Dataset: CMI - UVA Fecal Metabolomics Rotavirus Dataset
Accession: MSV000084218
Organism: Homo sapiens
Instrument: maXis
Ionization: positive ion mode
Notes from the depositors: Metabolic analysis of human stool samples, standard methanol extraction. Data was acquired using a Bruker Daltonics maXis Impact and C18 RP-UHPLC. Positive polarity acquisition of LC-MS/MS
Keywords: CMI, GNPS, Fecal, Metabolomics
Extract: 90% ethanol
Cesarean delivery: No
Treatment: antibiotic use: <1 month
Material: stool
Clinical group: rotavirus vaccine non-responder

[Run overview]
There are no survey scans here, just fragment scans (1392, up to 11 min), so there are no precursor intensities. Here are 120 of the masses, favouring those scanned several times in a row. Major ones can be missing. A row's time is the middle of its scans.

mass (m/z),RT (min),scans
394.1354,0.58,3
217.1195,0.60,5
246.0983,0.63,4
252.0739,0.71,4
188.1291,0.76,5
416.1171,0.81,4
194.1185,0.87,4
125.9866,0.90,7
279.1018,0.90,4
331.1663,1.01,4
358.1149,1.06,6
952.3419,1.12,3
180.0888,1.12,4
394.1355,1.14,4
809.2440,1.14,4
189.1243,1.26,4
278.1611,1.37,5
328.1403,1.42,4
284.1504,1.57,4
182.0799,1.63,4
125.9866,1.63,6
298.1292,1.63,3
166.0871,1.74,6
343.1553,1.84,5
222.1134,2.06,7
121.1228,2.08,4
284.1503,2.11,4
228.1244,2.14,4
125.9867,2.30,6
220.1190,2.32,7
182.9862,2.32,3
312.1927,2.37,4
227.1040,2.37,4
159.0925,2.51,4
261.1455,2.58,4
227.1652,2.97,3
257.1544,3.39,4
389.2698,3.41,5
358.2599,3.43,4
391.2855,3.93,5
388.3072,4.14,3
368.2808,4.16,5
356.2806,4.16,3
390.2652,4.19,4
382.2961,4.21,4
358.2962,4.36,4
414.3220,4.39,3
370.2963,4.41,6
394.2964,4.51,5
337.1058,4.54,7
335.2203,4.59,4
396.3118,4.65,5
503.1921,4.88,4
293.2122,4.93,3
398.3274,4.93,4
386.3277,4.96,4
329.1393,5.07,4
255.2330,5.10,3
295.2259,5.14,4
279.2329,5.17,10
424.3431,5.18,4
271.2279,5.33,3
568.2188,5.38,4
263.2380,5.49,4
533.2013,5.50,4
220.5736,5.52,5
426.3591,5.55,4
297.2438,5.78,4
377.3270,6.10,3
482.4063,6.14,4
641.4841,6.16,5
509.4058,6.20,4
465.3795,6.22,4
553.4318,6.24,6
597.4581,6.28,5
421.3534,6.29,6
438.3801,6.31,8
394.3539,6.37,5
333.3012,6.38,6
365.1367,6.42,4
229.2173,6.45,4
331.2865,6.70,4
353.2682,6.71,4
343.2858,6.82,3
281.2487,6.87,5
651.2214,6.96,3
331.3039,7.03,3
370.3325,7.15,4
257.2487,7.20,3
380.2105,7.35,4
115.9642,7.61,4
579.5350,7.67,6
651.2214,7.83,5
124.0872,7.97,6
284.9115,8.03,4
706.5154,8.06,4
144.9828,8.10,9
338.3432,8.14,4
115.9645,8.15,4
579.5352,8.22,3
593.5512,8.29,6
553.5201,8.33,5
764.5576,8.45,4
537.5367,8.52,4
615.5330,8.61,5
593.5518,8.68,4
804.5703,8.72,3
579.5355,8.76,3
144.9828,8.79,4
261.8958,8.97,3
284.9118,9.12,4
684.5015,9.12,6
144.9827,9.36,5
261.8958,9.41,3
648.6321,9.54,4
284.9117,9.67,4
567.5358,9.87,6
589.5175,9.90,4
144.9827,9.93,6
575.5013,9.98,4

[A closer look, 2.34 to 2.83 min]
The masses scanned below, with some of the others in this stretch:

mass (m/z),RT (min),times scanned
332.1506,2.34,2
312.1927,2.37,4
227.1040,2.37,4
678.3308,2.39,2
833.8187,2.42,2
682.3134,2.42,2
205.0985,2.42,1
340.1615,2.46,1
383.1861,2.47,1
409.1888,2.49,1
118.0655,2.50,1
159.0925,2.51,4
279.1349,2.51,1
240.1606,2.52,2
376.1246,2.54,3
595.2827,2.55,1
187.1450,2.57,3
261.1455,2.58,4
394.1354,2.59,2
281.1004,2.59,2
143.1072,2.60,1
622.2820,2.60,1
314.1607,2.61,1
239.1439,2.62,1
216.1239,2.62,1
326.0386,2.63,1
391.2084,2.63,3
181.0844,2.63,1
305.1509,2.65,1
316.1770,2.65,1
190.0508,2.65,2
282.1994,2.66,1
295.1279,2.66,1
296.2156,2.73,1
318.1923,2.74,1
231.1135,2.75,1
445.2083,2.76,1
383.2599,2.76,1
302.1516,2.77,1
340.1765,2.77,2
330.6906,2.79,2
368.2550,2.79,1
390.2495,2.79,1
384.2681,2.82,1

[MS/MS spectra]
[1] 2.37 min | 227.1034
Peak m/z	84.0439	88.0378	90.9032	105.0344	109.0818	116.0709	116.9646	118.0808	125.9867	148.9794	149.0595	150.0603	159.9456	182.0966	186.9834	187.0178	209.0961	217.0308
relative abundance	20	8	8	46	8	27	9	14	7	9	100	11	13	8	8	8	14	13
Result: Ion formula C10H15N2O4+; adduct and structure open.
Candidates, with the chance of each: Carbidopa, CC(Cc1ccc(O)c(O)c1)(NN)C(=O)O as [M+H]+: 0.07; 2-carbamoyloxyethyl benzoate, NC(=O)OCCOC(=O)c1ccccc1 as [M+NH4]+: 0.04; not listed: 0.89
Peak formulas, by exact mass: 149.0595 C9H9O2+; 116.0709 C5H10NO2+; 105.0344 C7H5O+; 84.0439 C4H6NO+

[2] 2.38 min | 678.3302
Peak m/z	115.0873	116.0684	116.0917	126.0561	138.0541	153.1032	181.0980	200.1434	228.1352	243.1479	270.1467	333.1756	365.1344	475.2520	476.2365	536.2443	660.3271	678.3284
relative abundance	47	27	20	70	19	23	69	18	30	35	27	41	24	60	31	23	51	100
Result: Mass differences fit C8H13NO5 to 475.2520. Low-mass fragments fit 153.1032 C8H13N2O+, 115.0873 C5H11N2O+. No formula scored well. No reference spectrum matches.

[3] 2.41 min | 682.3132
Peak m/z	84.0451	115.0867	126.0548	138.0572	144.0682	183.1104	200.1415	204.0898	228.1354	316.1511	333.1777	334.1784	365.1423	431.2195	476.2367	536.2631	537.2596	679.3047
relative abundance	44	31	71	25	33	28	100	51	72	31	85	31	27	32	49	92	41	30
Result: Ion C27H48N5O15+, likely [M+H]+ of C27H47N5O15; structure open.
Peak formulas, by exact mass: 537.2596 C25H37N4O9+; 536.2631 C26H38N3O9+; 333.1777 C13H25N4O6+; 316.1511 C13H22N3O6+; 228.1354 C10H18N3O3+; 204.0898 C11H12N2O2+•; 144.0682 C9H8N2+•; 126.0548 C6H8NO2+; 115.0867 C5H11N2O+; 84.0451 C4H6NO+

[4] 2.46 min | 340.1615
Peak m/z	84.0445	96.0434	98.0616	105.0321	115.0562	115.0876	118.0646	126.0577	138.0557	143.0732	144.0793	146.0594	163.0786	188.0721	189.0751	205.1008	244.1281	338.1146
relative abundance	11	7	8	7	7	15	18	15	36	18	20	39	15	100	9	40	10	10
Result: Low-mass fragments fit 138.0557 C7H8NO2+, 115.0876 C5H11N2O+, 84.0445 C4H6NO+. No formula scored well. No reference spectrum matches.

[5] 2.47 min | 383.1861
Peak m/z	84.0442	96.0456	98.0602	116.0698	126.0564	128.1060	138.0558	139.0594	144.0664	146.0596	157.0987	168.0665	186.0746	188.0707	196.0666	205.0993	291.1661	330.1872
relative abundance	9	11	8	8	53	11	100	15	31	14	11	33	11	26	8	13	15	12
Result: Low-mass fragments fit 168.0665 C8H10NO3+, 144.0664 C6H10NO3+, 138.0558 C7H8NO2+, 98.0602 C5H8NO+, 84.0442 C4H6NO+. No formula scored well. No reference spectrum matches.

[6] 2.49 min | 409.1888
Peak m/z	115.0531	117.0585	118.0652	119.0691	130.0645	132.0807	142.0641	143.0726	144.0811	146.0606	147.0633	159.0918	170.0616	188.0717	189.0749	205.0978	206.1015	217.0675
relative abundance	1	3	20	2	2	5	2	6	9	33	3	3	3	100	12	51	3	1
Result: Ion formula C22H25N4O4+; adduct and structure open. Likely class: Indoles and derivatives.
Peak formulas, by exact mass: 205.0978 C11H13N2O2+; 188.0717 C11H10NO2+; 146.0606 C9H8NO+; 144.0811 C10H10N+; 132.0807 C9H10N+; 118.0652 C8H8N+

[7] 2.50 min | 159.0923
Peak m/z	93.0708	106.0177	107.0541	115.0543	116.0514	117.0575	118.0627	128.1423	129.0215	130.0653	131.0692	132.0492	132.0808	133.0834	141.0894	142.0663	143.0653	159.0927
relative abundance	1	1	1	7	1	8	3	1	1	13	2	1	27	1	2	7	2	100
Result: Ion C10H11N2+, likely [M+H]+ of C10H10N2; structure open. Likely class: Indoles and derivatives.
Candidates for C10H10N2 [M+H]+, with the chance of each: 1,2,3,4-tetrahydropyrrolo[2,3-b]indole, c1ccc2c3c([nH]c2c1)NCC3: 0.39; 3-(aziridin-2-yl)-1H-indole, c1ccc2c(C3CN3)c[nH]c2c1: 0.10; 2-(1H-indol-3-yl)ethanimine, N=CCc1c[nH]c2ccccc12: 0.06; not listed: 0.45
Peak formulas, by exact mass: 159.0927 C10H11N2+ precursor; 142.0663 C10H8N+; 132.0808 C9H10N+; 130.0653 C9H8N+; 117.0575 C8H7N+•; 115.0543 C9H7+

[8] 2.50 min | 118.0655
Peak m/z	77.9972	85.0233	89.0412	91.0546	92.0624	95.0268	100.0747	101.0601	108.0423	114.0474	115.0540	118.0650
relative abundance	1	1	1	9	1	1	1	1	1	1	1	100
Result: Ion formula C8H8N+; adduct and structure open. This scan alone may not settle the call.
Peak formulas, by exact mass: 118.0650 C8H8N+ precursor; 91.0546 C7H7+

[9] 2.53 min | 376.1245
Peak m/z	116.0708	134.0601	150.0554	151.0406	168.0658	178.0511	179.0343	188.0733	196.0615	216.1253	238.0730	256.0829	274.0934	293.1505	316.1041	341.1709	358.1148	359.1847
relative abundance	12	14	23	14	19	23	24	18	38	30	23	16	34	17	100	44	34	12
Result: Ion formula C15H22NO10+; adduct and structure open.
Candidates, with the chance of each: CC(=O)NC1C(O)CC(O)(C(=O)O)OC1C(OC(C)=O)C(O)COC(C)=O as [M+H-H2O]+: 0.10; CC(=O)NC1C(OC(C)=O)CC2(O)OC1C(C(O)COC(C)=O)OC2=O as [M+H]+: 0.03; not listed: 0.87
Peak formulas, by exact mass: 358.1148 C15H20NO9+; 316.1041 C13H18NO8+; 274.0934 C11H16NO7+; 256.0829 C11H14NO6+; 196.0615 C9H10NO4+; 179.0343 C9H7O4+; 178.0511 C9H8NO3+; 168.0658 C8H10NO3+; 150.0554 C8H8NO2+; 134.0601 C8H8NO+; 116.0708 C5H10NO2+

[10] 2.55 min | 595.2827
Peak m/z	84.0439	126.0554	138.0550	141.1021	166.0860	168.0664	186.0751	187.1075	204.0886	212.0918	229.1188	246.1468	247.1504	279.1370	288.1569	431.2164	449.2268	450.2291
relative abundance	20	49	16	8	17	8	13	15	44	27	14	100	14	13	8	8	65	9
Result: Ion C24H43N4O13+, likely [M+H]+ of C24H42N4O13; structure open.
Peak formulas, by exact mass: 288.1569 C12H22N3O5+; 279.1370 C17H17N3O+•; 229.1188 C10H17N2O4+; 212.0918 C10H14NO4+; 187.1075 C8H15N2O3+; 186.0751 C6H10N4O3+•; 168.0664 C8H10NO3+; 166.0860 C9H12NO2+; 141.1021 C7H13N2O+; 138.0550 C7H8NO2+; 126.0554 C6H8NO2+; 84.0439 C4H6NO+

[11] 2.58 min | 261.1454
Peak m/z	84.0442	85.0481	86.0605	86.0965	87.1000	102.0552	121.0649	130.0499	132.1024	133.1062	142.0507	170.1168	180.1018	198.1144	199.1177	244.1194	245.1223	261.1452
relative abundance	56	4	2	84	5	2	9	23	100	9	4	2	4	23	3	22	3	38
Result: Level 2: gamma-Glutamylleucine | C11H20N2O5 | [M+H]+ | CC(C)CC(NC(=O)CCC(N)C(=O)O)C(=O)O No standard was run, so an isomer is possible. (Carboxylic acids and derivatives).
Peak formulas, by exact mass: 261.1452 C11H21N2O5+ precursor; 244.1194 C11H18NO5+; 142.0507 C6H8NO3+; 132.1024 C6H14NO2+; 130.0499 C5H8NO3+; 102.0552 C4H8NO2+; 86.0965 C5H12N+; 86.0605 C4H8NO+; 84.0442 C4H6NO+

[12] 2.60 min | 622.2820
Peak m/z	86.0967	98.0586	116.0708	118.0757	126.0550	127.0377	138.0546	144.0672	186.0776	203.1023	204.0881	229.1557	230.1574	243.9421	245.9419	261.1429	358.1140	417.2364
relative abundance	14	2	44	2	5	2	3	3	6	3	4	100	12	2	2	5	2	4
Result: Low-mass fragments fit 116.0708 C5H10NO2+, 86.0967 C5H12N+. No formula scored well. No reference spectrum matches.

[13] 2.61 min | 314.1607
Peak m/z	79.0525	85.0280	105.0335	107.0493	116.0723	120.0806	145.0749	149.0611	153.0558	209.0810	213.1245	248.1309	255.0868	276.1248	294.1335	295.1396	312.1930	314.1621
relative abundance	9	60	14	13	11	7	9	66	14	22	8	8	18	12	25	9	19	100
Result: Tentative composition C15H24NO6+.
Peak formulas, by exact mass: 314.1621 C15H24NO6+ precursor; 255.0868 C12H15O6+; 209.0810 C11H13O4+; 153.0558 C8H9O3+; 149.0611 C9H9O2+; 120.0806 C8H10N+; 107.0493 C7H7O+; 105.0335 C7H5O+; 85.0280 C4H5O2+

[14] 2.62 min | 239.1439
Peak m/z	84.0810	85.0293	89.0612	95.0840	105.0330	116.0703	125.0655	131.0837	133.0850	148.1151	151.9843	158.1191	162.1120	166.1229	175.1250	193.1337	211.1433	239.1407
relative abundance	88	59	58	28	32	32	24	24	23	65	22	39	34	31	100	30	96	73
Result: No formula scored well. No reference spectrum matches.

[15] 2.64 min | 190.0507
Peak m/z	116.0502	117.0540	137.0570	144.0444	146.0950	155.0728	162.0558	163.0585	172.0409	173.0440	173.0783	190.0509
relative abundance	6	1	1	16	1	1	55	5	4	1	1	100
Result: [M+H]+ of C10H7NO3, probably Kynurenic acid, O=C(O)c1cc(=O)c2ccccc2[nH]1. Likely class: Quinolines and derivatives.
Candidates for C10H7NO3 [M+H]+, with the chance of each: Kynurenic acid, O=C(O)c1cc(=O)c2ccccc2[nH]1: 0.79; 8-hydroxy-2-quinolinecarboxylic acid, O=C(O)c1ccc2cccc(O)c2n1: 0.05; not listed: 0.16
Peak formulas, by exact mass: 190.0509 C10H8NO3+ precursor; 162.0558 C9H8NO2+; 144.0444 C9H6NO+; 116.0502 C8H6N+

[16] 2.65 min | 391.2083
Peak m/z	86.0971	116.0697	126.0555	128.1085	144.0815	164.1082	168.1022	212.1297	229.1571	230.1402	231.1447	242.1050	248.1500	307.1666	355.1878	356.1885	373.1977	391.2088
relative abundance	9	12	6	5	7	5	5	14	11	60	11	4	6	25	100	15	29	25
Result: Ion C17H31N2O8+, likely [M+H]+ of C17H30N2O8; structure open. Likely class: Carboxylic acids and derivatives.
Candidates for C17H30N2O8 [M+H]+, with the chance of each: CC(C)CC(NCC(=O)C(O)C(O)C(O)CO)C(=O)N1CCCC1C(=O)O (in silico): 0.17; CCC(C)C(NCC(=O)C(O)C(O)C(O)CO)C(=O)N1CCCC1C(=O)O (in silico): 0.03; not listed: 0.80
Peak formulas, by exact mass: 391.2088 C17H31N2O8+ precursor; 373.1977 C17H29N2O7+; 355.1878 C17H27N2O6+; 307.1666 C16H23N2O4+; 248.1500 C11H22NO5+; 230.1402 C11H20NO4+; 212.1297 C11H18NO3+; 168.1022 C9H14NO2+; 164.1082 C10H14NO+; 144.0815 C10H10N+; 126.0555 C6H8NO2+; 86.0971 C5H12N+

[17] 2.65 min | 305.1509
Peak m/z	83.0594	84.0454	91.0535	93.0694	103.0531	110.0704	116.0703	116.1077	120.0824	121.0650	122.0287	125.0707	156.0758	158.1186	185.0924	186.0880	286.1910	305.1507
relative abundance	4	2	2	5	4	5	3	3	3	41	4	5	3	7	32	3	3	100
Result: Ion C16H21N2O4+, likely [M+H]+ of C16H20N2O4; structure open.
Peak formulas, by exact mass: 305.1507 C16H21N2O4+ precursor; 185.0924 C8H13N2O3+; 158.1186 C8H16NO2+; 125.0707 C6H9N2O+; 121.0650 C8H9O+; 116.1077 C6H14NO+; 116.0703 C5H10NO2+; 93.0694 C7H9+; 91.0535 C7H7+; 84.0454 C4H6NO+

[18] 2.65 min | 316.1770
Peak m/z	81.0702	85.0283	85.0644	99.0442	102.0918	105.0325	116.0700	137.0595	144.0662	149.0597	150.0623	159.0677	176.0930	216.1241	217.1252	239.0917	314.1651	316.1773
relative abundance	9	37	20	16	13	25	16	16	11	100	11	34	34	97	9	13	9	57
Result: Tentative composition C15H26NO6+. This spectrum alone may not be enough to confirm it.
Peak formulas, by exact mass: 316.1773 C15H26NO6+ precursor; 239.0917 C12H15O5+; 216.1241 C10H18NO4+; 176.0930 C7H14NO4+; 159.0677 C10H9NO+•; 149.0597 C9H9O2+; 144.0662 C6H10NO3+; 137.0595 C8H9O2+; 116.0700 C5H10NO2+; 102.0918 C5H12NO+; 99.0442 C5H7O2+; 85.0644 C5H9O+; 85.0283 C4H5O2+; 81.0702 C6H9+

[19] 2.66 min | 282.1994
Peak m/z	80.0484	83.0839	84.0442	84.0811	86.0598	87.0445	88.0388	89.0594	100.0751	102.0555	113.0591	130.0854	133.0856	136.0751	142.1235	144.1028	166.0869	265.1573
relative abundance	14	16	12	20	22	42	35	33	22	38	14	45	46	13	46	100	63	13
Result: Low-mass fragments fit 84.0811 C5H10N+. Possible markers: 84.0811 (lysine or pipecolate immonium). No formula scored well. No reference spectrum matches.

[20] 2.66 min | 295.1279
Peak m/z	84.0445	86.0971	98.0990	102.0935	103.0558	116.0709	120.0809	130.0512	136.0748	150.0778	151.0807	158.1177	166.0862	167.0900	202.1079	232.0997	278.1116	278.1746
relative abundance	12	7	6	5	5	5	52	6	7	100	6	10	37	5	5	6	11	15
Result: Low-mass fragments fit 150.0778 C6H8N5+, 120.0809 C8H10N+, 116.0709 C5H10NO2+, 86.0971 C5H12N+, 84.0445 C4H6NO+. Possible markers: 120.0809 (phenylalanine immonium). No formula scored well. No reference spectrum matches.

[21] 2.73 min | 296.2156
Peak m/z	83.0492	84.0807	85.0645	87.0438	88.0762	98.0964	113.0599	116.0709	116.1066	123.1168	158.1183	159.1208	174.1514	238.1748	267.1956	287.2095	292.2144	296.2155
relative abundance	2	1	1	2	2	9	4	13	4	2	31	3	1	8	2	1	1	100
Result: Low-mass fragments fit 123.1168 C9H15+, 98.0964 C6H12N+, 88.0762 C4H10NO+, 87.0438 C4H7O2+. No formula scored well. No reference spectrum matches.

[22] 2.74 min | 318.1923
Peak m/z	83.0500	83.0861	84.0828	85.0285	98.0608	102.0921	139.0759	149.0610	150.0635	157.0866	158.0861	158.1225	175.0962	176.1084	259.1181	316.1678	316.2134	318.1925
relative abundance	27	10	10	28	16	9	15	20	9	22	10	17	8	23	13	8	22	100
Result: Ion C15H28NO6+, likely [M+H]+ of C15H27NO6; structure open. This scan alone may not settle the call.
Peak formulas, by exact mass: 318.1925 C15H28NO6+ precursor; 259.1181 C12H19O6+; 175.0962 C8H15O4+; 157.0866 C8H13O3+; 149.0610 C9H9O2+; 139.0759 C8H11O2+; 102.0921 C5H12NO+; 98.0608 C5H8NO+; 85.0285 C4H5O2+; 83.0861 C6H11+; 83.0500 C5H7O+

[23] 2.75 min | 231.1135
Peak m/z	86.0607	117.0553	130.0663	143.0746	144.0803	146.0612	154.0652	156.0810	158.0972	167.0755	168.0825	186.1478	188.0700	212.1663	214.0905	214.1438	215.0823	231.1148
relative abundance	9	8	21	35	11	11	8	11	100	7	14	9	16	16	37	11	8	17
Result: [M+H]+ of C13H14N2O2; best candidate, uncertain: Tetrahydroharman-3-carboxylic acid, CC1NC(C(=O)O)Cc2c1[nH]c1ccccc21. This spectrum alone may not be enough to confirm it.
Candidates for C13H14N2O2 [M+H]+, with the chance of each: Tetrahydroharman-3-carboxylic acid, CC1NC(C(=O)O)Cc2c1[nH]c1ccccc21: 0.59; not listed: 0.41
Peak formulas, by exact mass: 231.1148 C13H15N2O2+ precursor; 215.0823 C12H11N2O2+; 158.0972 C11H12N+; 156.0810 C11H10N+; 154.0652 C11H8N+; 146.0612 C9H8NO+; 130.0663 C9H8N+; 86.0607 C4H8NO+

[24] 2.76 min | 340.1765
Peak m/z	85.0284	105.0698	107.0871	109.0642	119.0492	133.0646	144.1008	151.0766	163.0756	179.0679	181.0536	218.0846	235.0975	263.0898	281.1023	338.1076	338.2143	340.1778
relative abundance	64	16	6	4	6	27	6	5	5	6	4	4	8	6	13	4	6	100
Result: Ion formula C17H26NO6+; adduct and structure open. Likely class: Fatty Acyls.
Peak formulas, by exact mass: 340.1778 C17H26NO6+ precursor; 281.1023 C14H17O6+; 235.0975 C13H15O4+; 163.0756 C10H11O2+; 151.0766 C9H11O2+; 133.0646 C9H9O+; 119.0492 C8H7O+; 109.0642 C7H9O+; 105.0698 C8H9+; 85.0284 C4H5O2+

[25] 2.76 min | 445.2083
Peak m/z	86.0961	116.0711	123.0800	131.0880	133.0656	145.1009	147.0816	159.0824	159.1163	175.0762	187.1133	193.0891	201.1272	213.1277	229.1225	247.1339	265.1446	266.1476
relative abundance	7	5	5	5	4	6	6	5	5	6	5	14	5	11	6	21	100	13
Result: C21H32O10, [M+H]+: C1C(OC2OC(CO)C(O)C(O)C2O)CC2(C)COC1(C)C2(O)C=CC(C)=CC(=O)O or an isomer (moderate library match). Compound class: Prenol lipids.
Peak formulas, by exact mass: 265.1446 C15H21O4+; 247.1339 C15H19O3+; 229.1225 C15H17O2+; 201.1272 C14H17O+; 187.1133 C13H15O+; 175.0762 C11H11O2+; 147.0816 C10H11O+; 145.1009 C11H13+; 133.0656 C9H9O+; 123.0800 C8H11O+

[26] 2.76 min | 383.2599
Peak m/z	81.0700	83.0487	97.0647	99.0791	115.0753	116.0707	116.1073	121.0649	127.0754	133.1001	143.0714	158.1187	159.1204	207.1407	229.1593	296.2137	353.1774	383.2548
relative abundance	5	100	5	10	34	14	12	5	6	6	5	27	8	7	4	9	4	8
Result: Tentative composition C25H35O3+. This spectrum alone may not be enough to confirm it.
Peak formulas, by exact mass: 383.2548 C25H35O3+ precursor; 229.1593 C16H21O+; 143.0714 C7H11O3+; 127.0754 C7H11O2+; 121.0649 C8H9O+; 115.0753 C6H11O2+; 97.0647 C6H9O+; 83.0487 C5H7O+; 81.0700 C6H9+

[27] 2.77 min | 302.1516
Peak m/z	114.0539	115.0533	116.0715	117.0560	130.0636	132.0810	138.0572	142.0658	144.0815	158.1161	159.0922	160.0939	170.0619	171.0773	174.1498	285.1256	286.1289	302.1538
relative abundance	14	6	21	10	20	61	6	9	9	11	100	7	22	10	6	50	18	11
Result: [M+H]+ of C16H19N3O3; probably trp-pro, NC(Cc1c[nH]c2ccccc12)C(=O)N1CCCC1C(=O)O or a near isomer. Likely class: Carboxylic acids and derivatives. This scan alone may not settle the call.
Peak formulas, by exact mass: 302.1538 C16H20N3O3+ precursor; 171.0773 C7H11N2O3+; 159.0922 C10H11N2+; 144.0815 C10H10N+; 142.0658 C10H8N+; 132.0810 C9H10N+; 116.0715 C5H10NO2+

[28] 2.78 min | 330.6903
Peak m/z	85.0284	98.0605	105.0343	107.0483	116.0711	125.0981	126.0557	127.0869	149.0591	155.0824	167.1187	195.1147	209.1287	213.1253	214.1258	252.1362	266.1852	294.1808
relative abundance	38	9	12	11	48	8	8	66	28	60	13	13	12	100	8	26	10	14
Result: Low-mass fragments fit 127.0869 C6H11N2O+, 126.0557 C6H8NO2+, 116.0711 C5H10NO2+, 98.0605 C5H8NO+, 85.0284 C4H5O2+. No formula scored well. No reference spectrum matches.

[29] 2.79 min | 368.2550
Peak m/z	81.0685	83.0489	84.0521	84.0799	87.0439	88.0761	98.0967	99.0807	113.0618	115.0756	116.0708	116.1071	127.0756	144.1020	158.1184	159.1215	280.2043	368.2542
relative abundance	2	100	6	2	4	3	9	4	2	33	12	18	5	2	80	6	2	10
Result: Low-mass fragments fit 158.1184 C8H16NO2+, 127.0756 C7H11O2+, 116.0708 C5H10NO2+, 115.0756 C6H11O2+, 98.0967 C6H12N+. Tentative formulas, best first: C19H34N3O4+ 0.26. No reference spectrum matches.

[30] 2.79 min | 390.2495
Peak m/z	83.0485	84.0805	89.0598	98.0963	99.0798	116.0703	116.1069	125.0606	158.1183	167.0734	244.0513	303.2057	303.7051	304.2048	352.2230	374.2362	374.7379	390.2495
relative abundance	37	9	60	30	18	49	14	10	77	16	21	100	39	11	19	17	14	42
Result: Low-mass fragments fit 158.1183 C8H16NO2+, 125.0606 C7H9O2+, 116.0703 C5H10NO2+, 98.0963 C6H12N+, 89.0598 C4H9O2+, 84.0805 C5H10N+. Possible markers: 89.0598 (polyethylene glycol unit). Tentative formulas, best first: C19H36NO7+ 0.39. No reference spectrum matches.

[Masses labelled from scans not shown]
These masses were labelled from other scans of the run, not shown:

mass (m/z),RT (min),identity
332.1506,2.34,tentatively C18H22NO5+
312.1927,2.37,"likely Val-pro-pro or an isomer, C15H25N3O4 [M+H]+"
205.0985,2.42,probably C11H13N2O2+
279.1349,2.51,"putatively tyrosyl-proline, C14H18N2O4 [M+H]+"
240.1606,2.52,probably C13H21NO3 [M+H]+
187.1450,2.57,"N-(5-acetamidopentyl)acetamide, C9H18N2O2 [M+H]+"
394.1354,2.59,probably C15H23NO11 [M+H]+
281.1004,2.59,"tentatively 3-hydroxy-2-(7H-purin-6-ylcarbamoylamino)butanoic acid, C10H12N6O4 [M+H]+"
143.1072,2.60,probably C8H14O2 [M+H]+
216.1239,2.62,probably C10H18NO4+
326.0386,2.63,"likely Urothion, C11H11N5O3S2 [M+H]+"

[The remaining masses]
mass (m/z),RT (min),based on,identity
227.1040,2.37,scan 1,C10H15N2O4+
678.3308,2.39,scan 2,not assigned
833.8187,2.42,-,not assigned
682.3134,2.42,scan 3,probably C27H47N5O15 [M+H]+
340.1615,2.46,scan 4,not assigned
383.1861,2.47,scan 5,not assigned
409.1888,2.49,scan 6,C22H25N4O4+
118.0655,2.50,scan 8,probably C8H8N+
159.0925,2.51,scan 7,probably C10H10N2 [M+H]+
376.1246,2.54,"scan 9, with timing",probably [M+H-H2O]+ of the molecule that gives 394.1354 (C15H23NO11)
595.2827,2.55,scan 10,probably C24H42N4O13 [M+H]+
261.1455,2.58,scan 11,"putatively gamma-Glutamylleucine or an isomer, C11H20N2O5 [M+H]+"
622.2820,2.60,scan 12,not assigned
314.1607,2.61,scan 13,tentatively C15H24NO6+
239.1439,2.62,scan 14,not assigned
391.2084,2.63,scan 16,probably C17H30N2O8 [M+H]+
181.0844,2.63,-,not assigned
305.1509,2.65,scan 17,probably C16H20N2O4 [M+H]+
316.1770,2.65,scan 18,tentatively C15H26NO6+
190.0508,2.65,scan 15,"likely Kynurenic acid, C10H7NO3 [M+H]+"
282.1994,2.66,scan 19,not assigned
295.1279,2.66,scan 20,not assigned
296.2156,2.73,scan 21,not assigned
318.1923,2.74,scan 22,probably C15H27NO6 [M+H]+
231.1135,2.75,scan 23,"tentatively Tetrahydroharman-3-carboxylic acid, C13H14N2O2 [M+H]+"
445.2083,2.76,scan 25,"tentatively CC(C=CC1(O)C2(C)COC1(C)CC(OC1OC(CO)C(O)C(O)C1O)C2)=CC(=O)O or an isomer, C21H32O10 [M+H]+"
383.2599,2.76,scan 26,tentatively C25H35O3+
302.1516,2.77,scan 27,"likely trp-pro or an isomer, C16H19N3O3 [M+H]+"
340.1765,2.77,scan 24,C17H26NO6+
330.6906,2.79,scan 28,not assigned
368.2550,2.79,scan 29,not assigned
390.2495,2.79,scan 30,not assigned
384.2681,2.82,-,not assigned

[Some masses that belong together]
- At 2.59 min, 2 masses probably come from one molecule, C15H23NO11: 394.1354 [M+H]+ and 376.1246 [M+H-H2O]+.